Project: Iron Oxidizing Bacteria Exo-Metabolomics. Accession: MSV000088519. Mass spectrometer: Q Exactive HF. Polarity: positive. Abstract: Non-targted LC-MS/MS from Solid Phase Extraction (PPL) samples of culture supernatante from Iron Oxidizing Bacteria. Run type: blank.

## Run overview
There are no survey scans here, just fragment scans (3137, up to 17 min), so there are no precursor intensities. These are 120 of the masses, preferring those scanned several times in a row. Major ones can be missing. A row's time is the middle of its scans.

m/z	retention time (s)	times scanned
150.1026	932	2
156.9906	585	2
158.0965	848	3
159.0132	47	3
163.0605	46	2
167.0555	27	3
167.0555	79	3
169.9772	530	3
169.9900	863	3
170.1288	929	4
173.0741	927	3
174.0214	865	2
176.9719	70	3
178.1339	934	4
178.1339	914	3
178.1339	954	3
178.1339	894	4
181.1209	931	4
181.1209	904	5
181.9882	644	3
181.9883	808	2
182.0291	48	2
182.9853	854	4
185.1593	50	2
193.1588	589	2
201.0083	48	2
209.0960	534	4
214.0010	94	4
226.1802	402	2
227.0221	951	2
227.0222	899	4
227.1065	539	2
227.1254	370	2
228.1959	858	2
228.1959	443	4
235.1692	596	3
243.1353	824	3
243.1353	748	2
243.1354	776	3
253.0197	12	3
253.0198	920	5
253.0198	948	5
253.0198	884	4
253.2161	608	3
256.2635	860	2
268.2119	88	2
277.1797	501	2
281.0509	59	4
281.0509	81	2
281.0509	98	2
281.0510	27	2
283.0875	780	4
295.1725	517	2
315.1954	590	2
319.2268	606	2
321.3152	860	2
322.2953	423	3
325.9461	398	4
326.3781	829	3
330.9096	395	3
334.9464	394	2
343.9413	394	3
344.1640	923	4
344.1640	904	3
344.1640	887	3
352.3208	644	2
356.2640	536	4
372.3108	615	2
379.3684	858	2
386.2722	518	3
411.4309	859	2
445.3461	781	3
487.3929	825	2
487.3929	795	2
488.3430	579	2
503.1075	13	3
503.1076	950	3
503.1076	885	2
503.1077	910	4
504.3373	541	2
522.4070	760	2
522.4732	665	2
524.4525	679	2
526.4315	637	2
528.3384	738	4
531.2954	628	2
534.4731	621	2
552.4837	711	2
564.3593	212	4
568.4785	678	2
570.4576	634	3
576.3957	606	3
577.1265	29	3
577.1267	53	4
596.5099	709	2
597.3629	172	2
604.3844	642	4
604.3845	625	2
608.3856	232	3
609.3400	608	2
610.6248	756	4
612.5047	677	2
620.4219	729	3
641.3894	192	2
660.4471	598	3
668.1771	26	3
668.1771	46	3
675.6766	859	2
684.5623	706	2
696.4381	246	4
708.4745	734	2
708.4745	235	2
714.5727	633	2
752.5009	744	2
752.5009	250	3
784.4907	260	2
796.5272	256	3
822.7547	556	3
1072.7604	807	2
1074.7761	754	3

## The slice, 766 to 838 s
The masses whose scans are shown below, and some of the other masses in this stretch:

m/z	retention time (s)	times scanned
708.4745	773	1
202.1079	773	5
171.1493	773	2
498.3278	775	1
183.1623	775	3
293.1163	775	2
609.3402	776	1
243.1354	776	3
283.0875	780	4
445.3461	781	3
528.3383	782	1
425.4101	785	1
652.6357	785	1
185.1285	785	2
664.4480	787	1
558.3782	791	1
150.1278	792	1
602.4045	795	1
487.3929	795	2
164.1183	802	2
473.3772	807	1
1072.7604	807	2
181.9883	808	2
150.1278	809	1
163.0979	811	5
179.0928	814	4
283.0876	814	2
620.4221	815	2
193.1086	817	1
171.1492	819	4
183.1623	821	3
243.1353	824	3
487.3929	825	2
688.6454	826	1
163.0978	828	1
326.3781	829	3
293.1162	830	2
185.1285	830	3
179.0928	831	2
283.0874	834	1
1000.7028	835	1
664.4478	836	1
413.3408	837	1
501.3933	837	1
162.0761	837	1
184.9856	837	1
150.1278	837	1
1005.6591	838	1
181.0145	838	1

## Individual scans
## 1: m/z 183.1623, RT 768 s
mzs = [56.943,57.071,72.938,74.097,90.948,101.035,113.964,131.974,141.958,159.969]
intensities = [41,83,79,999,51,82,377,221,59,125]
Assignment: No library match. No confident formula. By mass alone: 74.097 C4H12N+.

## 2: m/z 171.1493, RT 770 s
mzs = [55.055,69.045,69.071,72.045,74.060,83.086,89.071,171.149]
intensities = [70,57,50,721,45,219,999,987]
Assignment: Ion C9H19N2O+, likely [M+H]+ of C9H18N2O; structure open.
Chance of each structure for C9H18N2O [M+H]+:
3-Cyclohexyl-1,1-dimethylurea, CN(C)C(=O)NC1CCCCC1 0.14
something else 0.86
Peaks:
55.055 C4H7+
69.045 C3H5N2+
69.071 C5H9+
72.045 C3H6NO+ loss of C6H13N
74.060 C3H8NO+ loss of C6H11N
83.086 C6H11+ loss of C3H8N2O
89.071 C3H9N2O+ loss of C6H10
171.149 C9H19N2O+ (precursor)

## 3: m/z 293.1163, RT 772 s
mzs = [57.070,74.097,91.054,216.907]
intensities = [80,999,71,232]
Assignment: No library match. Ranked ion formulas (unconfirmed): C14H18ClN4O+, score 0.36; C11H21N2O5S+, score 0.11. By mass alone: 91.054 C7H7+, 74.097 C4H12N+, 57.070 C4H9+.

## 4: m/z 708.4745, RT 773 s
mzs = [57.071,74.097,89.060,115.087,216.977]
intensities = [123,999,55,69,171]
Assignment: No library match. No confident formula. By mass alone: 115.087 C5H11N2O+, 89.060 C4H9O2+, 74.097 C4H12N+, 57.071 C4H9+.

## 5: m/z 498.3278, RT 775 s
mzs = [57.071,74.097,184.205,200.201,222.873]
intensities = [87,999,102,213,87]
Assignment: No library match. No confident formula. By mass alone: 74.097 C4H12N+, 57.071 C4H9+.

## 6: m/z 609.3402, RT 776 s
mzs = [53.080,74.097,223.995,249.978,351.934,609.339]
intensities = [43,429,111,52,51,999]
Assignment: Best ion formula, uncertain: C34H50NaO8+. This ion alone may not settle the call.

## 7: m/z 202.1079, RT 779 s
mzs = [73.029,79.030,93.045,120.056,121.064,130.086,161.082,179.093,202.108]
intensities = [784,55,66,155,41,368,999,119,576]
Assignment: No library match. No confident formula. By mass alone: 161.082 C8H9N4+, 130.086 C6H12NO2+, 120.056 C6H6N3+, 93.045 C5H5N2+, 79.030 C4H3N2+, 73.029 C3H5O2+.

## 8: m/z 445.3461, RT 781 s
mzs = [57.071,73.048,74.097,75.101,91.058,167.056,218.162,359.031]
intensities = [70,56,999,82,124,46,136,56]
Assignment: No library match. Ranked ion formulas (unconfirmed): C24H49N2O3S+, score 0.09. By mass alone: 74.097 C4H12N+.

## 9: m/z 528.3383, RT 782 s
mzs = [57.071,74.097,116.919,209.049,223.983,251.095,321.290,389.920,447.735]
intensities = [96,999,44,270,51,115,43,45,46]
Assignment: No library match. No confident formula. By mass alone: 74.097 C4H12N+, 57.071 C4H9+.

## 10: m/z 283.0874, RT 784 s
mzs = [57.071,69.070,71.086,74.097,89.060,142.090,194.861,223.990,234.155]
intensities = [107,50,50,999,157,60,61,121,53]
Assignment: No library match. Ranked ion formulas (unconfirmed): C16H12FN2O2+, score 0.59. Top candidate: [M+H]+ of C16H11FN2O2. By mass alone: 74.097 C4H12N+, 71.086 C5H11+, 69.070 C5H9+, 57.071 C4H9+.

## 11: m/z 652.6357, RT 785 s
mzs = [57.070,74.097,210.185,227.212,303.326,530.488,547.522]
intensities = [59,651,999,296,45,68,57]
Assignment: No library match. Ranked ion formulas (unconfirmed): C40H82N3O3+, score 0.10. By mass alone: 74.097 C4H12N+, 57.070 C4H9+.

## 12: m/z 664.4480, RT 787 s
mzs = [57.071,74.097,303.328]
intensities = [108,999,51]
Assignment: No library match. No confident formula. By mass alone: 74.097 C4H12N+, 57.071 C4H9+.

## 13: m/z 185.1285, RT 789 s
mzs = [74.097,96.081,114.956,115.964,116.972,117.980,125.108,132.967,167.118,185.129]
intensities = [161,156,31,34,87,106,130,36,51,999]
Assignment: Ion C9H17N2O2+, likely [M+H]+ of C9H16N2O2; structure open.
Chance of each structure for C9H16N2O2 [M+H]+:
3-(3,4,5,6-tetrahydro-2H-azepin-7-ylamino)propanoic acid, O=C(O)CCNC1=NCCCCC1 0.49
something else 0.51
Peaks:
74.097 C4H12N+
96.081 C6H10N+ loss of C3H7NO2
125.108 C7H13N2+ loss of C2H4O2
167.118 C9H15N2O+ loss of H2O
185.129 C9H17N2O2+ (precursor)

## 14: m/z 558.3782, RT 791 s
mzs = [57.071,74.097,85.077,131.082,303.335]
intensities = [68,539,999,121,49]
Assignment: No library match. No confident formula. By mass alone: 131.082 C5H11N2O2+, 85.077 C4H9N2+, 74.097 C4H12N+.

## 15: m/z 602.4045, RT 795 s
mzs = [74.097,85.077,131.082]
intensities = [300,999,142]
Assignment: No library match. No confident formula. By mass alone: 131.082 C5H11N2O2+, 85.077 C4H9N2+, 74.097 C4H12N+.

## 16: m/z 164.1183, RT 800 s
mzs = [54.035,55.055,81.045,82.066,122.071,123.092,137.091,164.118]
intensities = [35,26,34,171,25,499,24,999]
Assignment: The ion is C9H14N3+.
Peaks:
54.035 C3H4N+
55.055 C4H7+
81.045 C4H5N2+ loss of C5H9N
82.066 C5H8N+ loss of C4H6N2
122.071 C6H8N3+ loss of C3H6
123.092 C7H11N2+ loss of C2H3N
164.118 C9H14N3+ (precursor)

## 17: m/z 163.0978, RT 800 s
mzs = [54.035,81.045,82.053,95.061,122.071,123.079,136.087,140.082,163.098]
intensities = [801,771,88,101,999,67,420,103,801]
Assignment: The ion is C8H11N4+.
Peaks:
54.035 C3H4N+
81.045 C4H5N2+ loss of C4H6N2
95.061 C5H7N2+ loss of C3H4N2
122.071 C6H8N3+ loss of C2H3N
136.087 C7H10N3+ loss of HCN
163.098 C8H11N4+ (precursor)

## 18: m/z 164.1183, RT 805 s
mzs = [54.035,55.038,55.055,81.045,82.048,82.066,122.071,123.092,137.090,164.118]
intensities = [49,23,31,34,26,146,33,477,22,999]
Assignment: The ion is C9H14N3+.
Peaks:
54.035 C3H4N+
55.055 C4H7+
81.045 C4H5N2+ loss of C5H9N
82.066 C5H8N+ loss of C4H6N2
122.071 C6H8N3+ loss of C3H6
123.092 C7H11N2+ loss of C2H3N
164.118 C9H14N3+ (precursor)

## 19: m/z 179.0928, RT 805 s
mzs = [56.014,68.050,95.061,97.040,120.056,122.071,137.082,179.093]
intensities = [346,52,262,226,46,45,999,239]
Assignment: Best ion formula, uncertain: C8H11N4O+.
Peaks:
56.014 C2H2NO+
68.050 C4H6N+
95.061 C5H7N2+ loss of C3H4N2O
97.040 C4H5N2O+ loss of C4H6N2
120.056 C6H6N3+ loss of C2H5NO
122.071 C6H8N3+ loss of C2H3NO
137.082 C6H9N4+ loss of C2H2O
179.093 C8H11N4O+ (precursor)

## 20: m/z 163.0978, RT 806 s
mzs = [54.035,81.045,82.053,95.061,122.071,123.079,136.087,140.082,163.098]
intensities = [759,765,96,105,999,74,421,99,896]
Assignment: The ion is C8H11N4+.
Peaks:
54.035 C3H4N+
81.045 C4H5N2+ loss of C4H6N2
95.061 C5H7N2+ loss of C3H4N2
122.071 C6H8N3+ loss of C2H3N
136.087 C7H10N3+ loss of HCN
163.098 C8H11N4+ (precursor)

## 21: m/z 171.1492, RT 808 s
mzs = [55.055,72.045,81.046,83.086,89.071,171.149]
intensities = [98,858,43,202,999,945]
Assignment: Ion C9H19N2O+, likely [M+H]+ of C9H18N2O; structure open.
Chance of each structure for C9H18N2O [M+H]+:
3-Cyclohexyl-1,1-dimethylurea, CN(C)C(=O)NC1CCCCC1 0.14
something else 0.86
Peaks:
55.055 C4H7+
72.045 C3H6NO+ loss of C6H13N
81.046 C4H5N2+
83.086 C6H11+ loss of C3H8N2O
89.071 C3H9N2O+ loss of C6H10
171.149 C9H19N2O+ (precursor)

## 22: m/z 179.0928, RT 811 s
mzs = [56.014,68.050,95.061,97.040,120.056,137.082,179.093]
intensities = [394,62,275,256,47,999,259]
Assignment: Best ion formula, uncertain: C8H11N4O+.
Peaks:
56.014 C2H2NO+
68.050 C4H6N+
95.061 C5H7N2+ loss of C3H4N2O
97.040 C4H5N2O+ loss of C4H6N2
120.056 C6H6N3+ loss of C2H5NO
137.082 C6H9N4+ loss of C2H2O
179.093 C8H11N4O+ (precursor)

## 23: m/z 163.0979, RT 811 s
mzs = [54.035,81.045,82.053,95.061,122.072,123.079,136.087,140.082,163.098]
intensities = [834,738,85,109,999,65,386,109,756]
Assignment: The ion is C8H11N4+.
Peaks:
54.035 C3H4N+
81.045 C4H5N2+ loss of C4H6N2
95.061 C5H7N2+ loss of C3H4N2
122.072 C6H8N3+ loss of C2H3N
136.087 C7H10N3+ loss of HCN
163.098 C8H11N4+ (precursor)

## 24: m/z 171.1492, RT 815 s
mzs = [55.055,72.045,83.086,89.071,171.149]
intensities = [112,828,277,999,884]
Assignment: Ion C9H19N2O+, likely [M+H]+ of C9H18N2O; structure open.
Chance of each structure for C9H18N2O [M+H]+:
3-Cyclohexyl-1,1-dimethylurea, CN(C)C(=O)NC1CCCCC1 0.14
something else 0.86
Peaks:
55.055 C4H7+
72.045 C3H6NO+ loss of C6H13N
83.086 C6H11+ loss of C3H8N2O
89.071 C3H9N2O+ loss of C6H10
171.149 C9H19N2O+ (precursor)

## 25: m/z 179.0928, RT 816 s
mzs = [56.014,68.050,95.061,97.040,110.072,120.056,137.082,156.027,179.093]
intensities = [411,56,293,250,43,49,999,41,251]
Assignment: Best ion formula, uncertain: C8H11N4O+.
Peaks:
56.014 C2H2NO+
68.050 C4H6N+
95.061 C5H7N2+ loss of C3H4N2O
97.040 C4H5N2O+ loss of C4H6N2
110.072 C5H8N3+ loss of C3H3NO
120.056 C6H6N3+ loss of C2H5NO
137.082 C6H9N4+ loss of C2H2O
179.093 C8H11N4O+ (precursor)

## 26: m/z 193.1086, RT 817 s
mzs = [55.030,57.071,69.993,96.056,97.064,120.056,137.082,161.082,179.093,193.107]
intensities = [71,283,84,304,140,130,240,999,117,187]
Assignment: Best ion formula, uncertain: C9H13N4O+.
Peaks:
55.030 C2H3N2+
57.071 C4H9+
96.056 C4H6N3+ loss of C5H7NO
120.056 C6H6N3+ loss of C3H7NO
137.082 C6H9N4+ loss of C3H4O
161.082 C8H9N4+ loss of CH4O
179.093 C8H11N4O+ loss of CH2
193.107 C9H13N4O+ (precursor)

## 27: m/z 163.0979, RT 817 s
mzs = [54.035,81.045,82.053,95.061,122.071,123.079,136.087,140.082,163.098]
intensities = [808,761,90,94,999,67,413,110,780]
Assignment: The ion is C8H11N4+.
Peaks:
54.035 C3H4N+
81.045 C4H5N2+ loss of C4H6N2
95.061 C5H7N2+ loss of C3H4N2
122.071 C6H8N3+ loss of C2H3N
136.087 C7H10N3+ loss of HCN
163.098 C8H11N4+ (precursor)

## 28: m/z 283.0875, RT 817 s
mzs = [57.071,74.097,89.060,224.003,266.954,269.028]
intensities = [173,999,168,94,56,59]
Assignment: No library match. Ranked ion formulas (unconfirmed): C16H12FN2O2+, score 0.27. By mass alone: 74.097 C4H12N+.

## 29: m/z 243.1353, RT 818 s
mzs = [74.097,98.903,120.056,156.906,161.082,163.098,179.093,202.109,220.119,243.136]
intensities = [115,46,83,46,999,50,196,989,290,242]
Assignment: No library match. Ranked ion formulas (unconfirmed): C12H15N6+, score 0.82. Under C12H15N6+: fragments: 202.109 C10H12N5+, 163.098 C8H11N4+, 161.082 C8H9N4+, 120.056 C6H6N3+.

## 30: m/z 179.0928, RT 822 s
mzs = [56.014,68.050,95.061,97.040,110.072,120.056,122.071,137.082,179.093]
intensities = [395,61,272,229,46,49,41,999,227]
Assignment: The ion is C8H11N4O+. Likely class: Azoles.
Peaks:
56.014 C2H2NO+
68.050 C4H6N+
95.061 C5H7N2+ loss of C3H4N2O
97.040 C4H5N2O+ loss of C4H6N2
110.072 C5H8N3+ loss of C3H3NO
120.056 C6H6N3+ loss of C2H5NO
122.071 C6H8N3+ loss of C2H3NO
137.082 C6H9N4+ loss of C2H2O
179.093 C8H11N4O+ (precursor)

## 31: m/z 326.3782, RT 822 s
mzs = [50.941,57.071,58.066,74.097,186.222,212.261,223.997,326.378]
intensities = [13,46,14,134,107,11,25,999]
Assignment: The ion is C22H48N+. Likely class: Organonitrogen compounds.
Peaks:
57.071 C4H9+
58.066 C3H8N+
74.097 C4H12N+
186.222 C12H28N+
326.378 C22H48N+ (precursor)

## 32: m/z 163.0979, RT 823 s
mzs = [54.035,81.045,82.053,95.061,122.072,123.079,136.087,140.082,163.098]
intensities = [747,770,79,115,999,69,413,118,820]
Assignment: The ion is C8H11N4+.
Peaks:
54.035 C3H4N+
81.045 C4H5N2+ loss of C4H6N2
95.061 C5H7N2+ loss of C3H4N2
122.072 C6H8N3+ loss of C2H3N
136.087 C7H10N3+ loss of HCN
163.098 C8H11N4+ (precursor)

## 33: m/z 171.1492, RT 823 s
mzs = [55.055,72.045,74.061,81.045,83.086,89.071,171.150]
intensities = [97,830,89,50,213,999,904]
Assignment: Ion C9H19N2O+, likely [M+H]+ of C9H18N2O; structure open.
Chance of each structure for C9H18N2O [M+H]+:
3-Cyclohexyl-1,1-dimethylurea, CN(C)C(=O)NC1CCCCC1 0.14
something else 0.86
Peaks:
55.055 C4H7+
72.045 C3H6NO+ loss of C6H13N
74.061 C3H8NO+ loss of C6H11N
81.045 C4H5N2+
83.086 C6H11+ loss of C3H8N2O
89.071 C3H9N2O+ loss of C6H10
171.150 C9H19N2O+ (precursor)

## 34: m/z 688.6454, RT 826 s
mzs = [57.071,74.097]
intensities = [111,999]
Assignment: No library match. Ranked ion formulas (unconfirmed): C41H86NO6+, score 0.78. By mass alone: 74.097 C4H12N+, 57.071 C4H9+.

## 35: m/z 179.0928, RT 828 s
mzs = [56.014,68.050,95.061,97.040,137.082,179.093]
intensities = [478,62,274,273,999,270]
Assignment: The ion is C8H11N4O+. Likely class: Azoles.
Peaks:
56.014 C2H2NO+
68.050 C4H6N+
95.061 C5H7N2+ loss of C3H4N2O
97.040 C4H5N2O+ loss of C4H6N2
137.082 C6H9N4+ loss of C2H2O
179.093 C8H11N4O+ (precursor)

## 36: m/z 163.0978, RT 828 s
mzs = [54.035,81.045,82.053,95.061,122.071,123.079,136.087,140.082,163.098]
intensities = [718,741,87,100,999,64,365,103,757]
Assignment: The ion is C8H11N4+.
Peaks:
54.035 C3H4N+
81.045 C4H5N2+ loss of C4H6N2
95.061 C5H7N2+ loss of C3H4N2
122.071 C6H8N3+ loss of C2H3N
136.087 C7H10N3+ loss of HCN
163.098 C8H11N4+ (precursor)

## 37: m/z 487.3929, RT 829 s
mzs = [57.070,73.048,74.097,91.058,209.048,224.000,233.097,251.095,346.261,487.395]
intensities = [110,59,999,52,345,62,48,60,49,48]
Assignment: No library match. Ranked ion formulas (unconfirmed): C27H55N2O3S+, score 0.28. By mass alone: 74.097 C4H12N+, 57.070 C4H9+.

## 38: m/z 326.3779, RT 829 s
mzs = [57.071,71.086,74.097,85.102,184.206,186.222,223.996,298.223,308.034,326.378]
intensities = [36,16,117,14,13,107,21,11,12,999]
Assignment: Tentatively Didecyl-dimethylammonium, CCCCCCCCCC[N+](C)(C)CCCCCCCCCC or a related isomer (C22H48N, [M]+). Likely class: Organonitrogen compounds.
Chance of each structure for C22H48N [M]+:
Didecyl-dimethylammonium, CCCCCCCCCC[N+](C)(C)CCCCCCCCCC 0.33
decyl-diethyl-octylazanium, CCCCCCCCCC[N+](CC)(CC)CCCCCCCC 0.27
something else 0.40
Peaks:
57.071 C4H9+
71.086 C5H11+
74.097 C4H12N+
85.102 C6H13+
184.206 C12H26N+
186.222 C12H28N+
326.378 C22H48N+ (precursor)

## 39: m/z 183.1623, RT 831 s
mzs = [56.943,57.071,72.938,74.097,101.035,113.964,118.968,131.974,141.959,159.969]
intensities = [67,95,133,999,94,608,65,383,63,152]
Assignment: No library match. No confident formula. By mass alone: 74.097 C4H12N+.

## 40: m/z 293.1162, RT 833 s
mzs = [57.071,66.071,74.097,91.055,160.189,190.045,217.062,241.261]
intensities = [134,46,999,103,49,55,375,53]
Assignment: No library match. No confident formula. By mass alone: 91.055 C7H7+, 74.097 C4H12N+.

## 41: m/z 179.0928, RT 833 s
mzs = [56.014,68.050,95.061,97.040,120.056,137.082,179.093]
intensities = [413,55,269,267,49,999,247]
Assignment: The ion is C8H11N4O+. Likely class: Azoles.
Peaks:
56.014 C2H2NO+
68.050 C4H6N+
95.061 C5H7N2+ loss of C3H4N2O
97.040 C4H5N2O+ loss of C4H6N2
120.056 C6H6N3+ loss of C2H5NO
137.082 C6H9N4+ loss of C2H2O
179.093 C8H11N4O+ (precursor)

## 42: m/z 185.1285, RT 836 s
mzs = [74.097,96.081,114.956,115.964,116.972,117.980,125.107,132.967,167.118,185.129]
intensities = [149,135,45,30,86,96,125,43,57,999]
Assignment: Ion C9H17N2O2+, likely [M+H]+ of C9H16N2O2; structure open.
Chance of each structure for C9H16N2O2 [M+H]+:
3-(3,4,5,6-tetrahydro-2H-azepin-7-ylamino)propanoic acid, O=C(O)CCNC1=NCCCCC1 0.49
something else 0.51
Peaks:
74.097 C4H12N+
96.081 C6H10N+ loss of C3H7NO2
125.107 C7H13N2+ loss of C2H4O2
167.118 C9H15N2O+ loss of H2O
185.129 C9H17N2O2+ (precursor)

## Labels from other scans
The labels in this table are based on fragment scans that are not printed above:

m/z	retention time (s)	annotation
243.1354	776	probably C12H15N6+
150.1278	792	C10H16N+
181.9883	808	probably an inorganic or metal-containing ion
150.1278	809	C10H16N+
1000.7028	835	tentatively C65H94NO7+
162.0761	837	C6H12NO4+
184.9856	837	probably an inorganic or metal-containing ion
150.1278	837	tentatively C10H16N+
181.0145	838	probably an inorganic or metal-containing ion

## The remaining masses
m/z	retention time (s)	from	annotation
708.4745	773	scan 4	not assigned
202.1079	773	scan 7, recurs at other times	not assigned (perhaps background, or a peak's tail)
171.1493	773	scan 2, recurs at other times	probably C9H18N2O [M+H]+ (perhaps background, or a peak's tail)
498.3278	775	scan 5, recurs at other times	not assigned (perhaps background, or a peak's tail)
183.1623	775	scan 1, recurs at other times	not assigned (perhaps background, or a peak's tail)
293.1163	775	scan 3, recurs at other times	not assigned (perhaps background, or a peak's tail)
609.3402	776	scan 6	tentatively C34H50NaO8+
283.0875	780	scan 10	not assigned
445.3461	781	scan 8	not assigned
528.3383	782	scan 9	not assigned
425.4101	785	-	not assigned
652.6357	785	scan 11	not assigned
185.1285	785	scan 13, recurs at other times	probably C9H16N2O2 [M+H]+ (perhaps background, or a peak's tail)
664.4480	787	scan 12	not assigned
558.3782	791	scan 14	not assigned
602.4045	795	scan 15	not assigned
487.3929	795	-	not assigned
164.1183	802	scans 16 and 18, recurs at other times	C9H14N3+ (perhaps background, or a peak's tail)
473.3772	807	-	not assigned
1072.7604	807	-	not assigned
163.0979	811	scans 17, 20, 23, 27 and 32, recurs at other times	C8H11N4+ (perhaps background, or a peak's tail)
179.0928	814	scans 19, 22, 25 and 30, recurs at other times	tentatively C8H11N4O+ (perhaps background, or a peak's tail)
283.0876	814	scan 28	not assigned
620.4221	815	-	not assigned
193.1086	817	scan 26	tentatively C9H13N4O+
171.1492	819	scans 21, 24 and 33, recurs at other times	probably C9H18N2O [M+H]+ (perhaps background, or a peak's tail)
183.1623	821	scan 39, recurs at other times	not assigned (perhaps background, or a peak's tail)
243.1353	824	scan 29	not assigned
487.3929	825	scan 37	not assigned
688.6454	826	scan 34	not assigned
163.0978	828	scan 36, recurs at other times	C8H11N4+ (perhaps background, or a peak's tail)
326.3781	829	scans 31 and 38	tentatively Didecyl-dimethylammonium or an isomer, C22H48N [M]+, usually a lab contaminant
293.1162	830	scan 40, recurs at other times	not assigned (perhaps background, or a peak's tail)
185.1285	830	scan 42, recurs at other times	probably C9H16N2O2 [M+H]+ (perhaps background, or a peak's tail)
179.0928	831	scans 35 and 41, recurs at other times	C8H11N4O+ (perhaps background, or a peak's tail)
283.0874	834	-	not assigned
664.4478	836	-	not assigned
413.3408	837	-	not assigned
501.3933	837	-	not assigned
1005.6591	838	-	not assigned